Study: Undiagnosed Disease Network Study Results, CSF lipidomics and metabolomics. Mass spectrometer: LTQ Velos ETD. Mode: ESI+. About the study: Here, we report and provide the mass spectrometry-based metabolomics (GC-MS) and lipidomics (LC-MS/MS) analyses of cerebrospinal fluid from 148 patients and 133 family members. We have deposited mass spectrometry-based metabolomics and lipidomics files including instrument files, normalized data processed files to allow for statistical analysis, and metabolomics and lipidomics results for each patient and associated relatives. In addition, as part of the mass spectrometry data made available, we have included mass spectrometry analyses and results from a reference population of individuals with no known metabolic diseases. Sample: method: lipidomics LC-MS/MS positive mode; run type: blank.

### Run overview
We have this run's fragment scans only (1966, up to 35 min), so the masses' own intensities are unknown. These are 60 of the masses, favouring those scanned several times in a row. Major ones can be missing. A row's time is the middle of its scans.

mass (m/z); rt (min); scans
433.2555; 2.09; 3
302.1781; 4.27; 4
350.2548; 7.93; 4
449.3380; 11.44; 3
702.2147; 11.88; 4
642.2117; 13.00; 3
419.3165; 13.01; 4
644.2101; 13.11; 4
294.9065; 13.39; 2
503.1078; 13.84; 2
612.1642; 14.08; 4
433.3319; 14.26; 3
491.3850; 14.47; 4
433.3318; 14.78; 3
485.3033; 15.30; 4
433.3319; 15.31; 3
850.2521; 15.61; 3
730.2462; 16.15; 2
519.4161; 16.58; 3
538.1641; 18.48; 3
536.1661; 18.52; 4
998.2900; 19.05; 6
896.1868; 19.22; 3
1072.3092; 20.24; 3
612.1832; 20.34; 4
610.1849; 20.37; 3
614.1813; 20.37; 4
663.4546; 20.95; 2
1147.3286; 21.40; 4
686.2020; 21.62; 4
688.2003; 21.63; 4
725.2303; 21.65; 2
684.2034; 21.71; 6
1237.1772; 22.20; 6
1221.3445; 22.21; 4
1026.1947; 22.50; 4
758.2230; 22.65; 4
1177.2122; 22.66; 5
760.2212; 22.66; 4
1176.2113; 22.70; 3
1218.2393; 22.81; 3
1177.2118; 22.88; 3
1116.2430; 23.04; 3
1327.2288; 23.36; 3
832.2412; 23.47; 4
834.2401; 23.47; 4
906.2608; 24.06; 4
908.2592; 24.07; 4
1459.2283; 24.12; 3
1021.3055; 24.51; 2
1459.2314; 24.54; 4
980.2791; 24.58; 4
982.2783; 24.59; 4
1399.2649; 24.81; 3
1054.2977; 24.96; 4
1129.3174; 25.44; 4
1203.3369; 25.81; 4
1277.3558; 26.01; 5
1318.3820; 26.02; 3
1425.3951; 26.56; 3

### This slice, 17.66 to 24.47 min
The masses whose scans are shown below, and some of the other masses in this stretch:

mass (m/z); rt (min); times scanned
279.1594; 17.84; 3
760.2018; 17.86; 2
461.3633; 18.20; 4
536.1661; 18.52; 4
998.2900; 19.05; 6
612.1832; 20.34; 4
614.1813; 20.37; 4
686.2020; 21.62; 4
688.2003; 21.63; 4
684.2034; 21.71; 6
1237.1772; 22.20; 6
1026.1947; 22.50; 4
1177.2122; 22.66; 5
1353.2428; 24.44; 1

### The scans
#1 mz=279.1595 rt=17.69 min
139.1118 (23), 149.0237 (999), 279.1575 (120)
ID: C16H23O4+; most likely C16H22O4 as [M+H]+. No structure assigned.
Peak assignments:
- 279.1575 = C16H23O4+ (precursor)
- 149.0237 = C8H5O3+
Ranked candidates for C16H22O4 [M+H]+:
- Dibutyl phthalate, CCCCOC(=O)c1ccccc1C(=O)OCCCC (26%)
- Diisobutyl phthalate, CC(C)COC(=O)c1ccccc1C(=O)OCC(C)C (6%)
- Octyl hydrogen phthalate, CCCCCCCCOC(=O)c1ccccc1C(=O)O (5%)
- something else (63%)

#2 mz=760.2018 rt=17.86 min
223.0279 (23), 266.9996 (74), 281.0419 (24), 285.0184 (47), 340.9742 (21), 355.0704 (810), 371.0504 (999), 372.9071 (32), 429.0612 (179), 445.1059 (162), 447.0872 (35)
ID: Reads as siloxane background ion. This scan alone may not settle the call.

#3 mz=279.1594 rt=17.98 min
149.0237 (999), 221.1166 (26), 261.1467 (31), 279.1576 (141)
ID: C16H23O4+; most likely C16H22O4 as [M+H]+. No structure assigned.
Peak assignments:
- 279.1576 = C16H23O4+ (precursor)
- 149.0237 = C8H5O3+
Ranked candidates for C16H22O4 [M+H]+:
- Diisobutyl phthalate, CC(C)COC(=O)c1ccccc1C(=O)OCC(C)C (26%)
- Dibutyl phthalate, CCCCOC(=O)c1ccccc1C(=O)OCCCC (7%)
- Octyl hydrogen phthalate, CCCCCCCCOC(=O)c1ccccc1C(=O)O (5%)
- something else (62%)

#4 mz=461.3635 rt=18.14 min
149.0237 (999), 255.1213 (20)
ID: C29H49O4+; most likely C29H48O4 as [M+H]+. No structure assigned. Class: Benzene and substituted derivatives.
Peak assignments:
- 149.0237 = C8H5O3+
Ranked candidates for C29H48O4 [M+H]+:
- 1-O-decyl 2-O-undecyl benzene-1,2-dicarboxylate, CCCCCCCCCCCOC(=O)c1ccccc1C(=O)OCCCCCCCCCC (23%)
- 2-henicosoxycarbonylbenzoic acid, CCCCCCCCCCCCCCCCCCCCCOC(=O)c1ccccc1C(=O)O (11%)
- something else (66%)

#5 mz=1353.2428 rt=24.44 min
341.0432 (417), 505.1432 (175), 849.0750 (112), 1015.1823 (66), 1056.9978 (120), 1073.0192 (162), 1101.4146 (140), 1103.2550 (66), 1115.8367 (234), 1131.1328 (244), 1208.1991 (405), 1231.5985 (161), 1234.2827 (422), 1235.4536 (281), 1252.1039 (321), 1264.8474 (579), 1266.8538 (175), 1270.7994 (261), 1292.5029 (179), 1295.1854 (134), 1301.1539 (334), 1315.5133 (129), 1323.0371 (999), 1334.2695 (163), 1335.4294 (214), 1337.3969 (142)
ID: Ion formula probably C82H166N3O10+. This ion alone may not settle the call.

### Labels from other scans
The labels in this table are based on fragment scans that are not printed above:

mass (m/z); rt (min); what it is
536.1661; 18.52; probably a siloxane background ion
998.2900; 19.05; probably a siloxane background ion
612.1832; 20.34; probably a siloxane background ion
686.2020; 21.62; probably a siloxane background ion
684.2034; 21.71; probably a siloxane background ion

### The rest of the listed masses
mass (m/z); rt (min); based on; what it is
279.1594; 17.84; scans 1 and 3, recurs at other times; probably C16H22O4 [M+H]+ (perhaps background, or a peak's tail)
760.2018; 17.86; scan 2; probably a siloxane background ion
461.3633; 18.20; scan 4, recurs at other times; probably C29H48O4 [M+H]+ (perhaps background, or a peak's tail)
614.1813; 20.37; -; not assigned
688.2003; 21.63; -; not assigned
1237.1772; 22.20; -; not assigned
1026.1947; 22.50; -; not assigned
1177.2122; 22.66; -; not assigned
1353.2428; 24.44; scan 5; tentatively C82H166N3O10+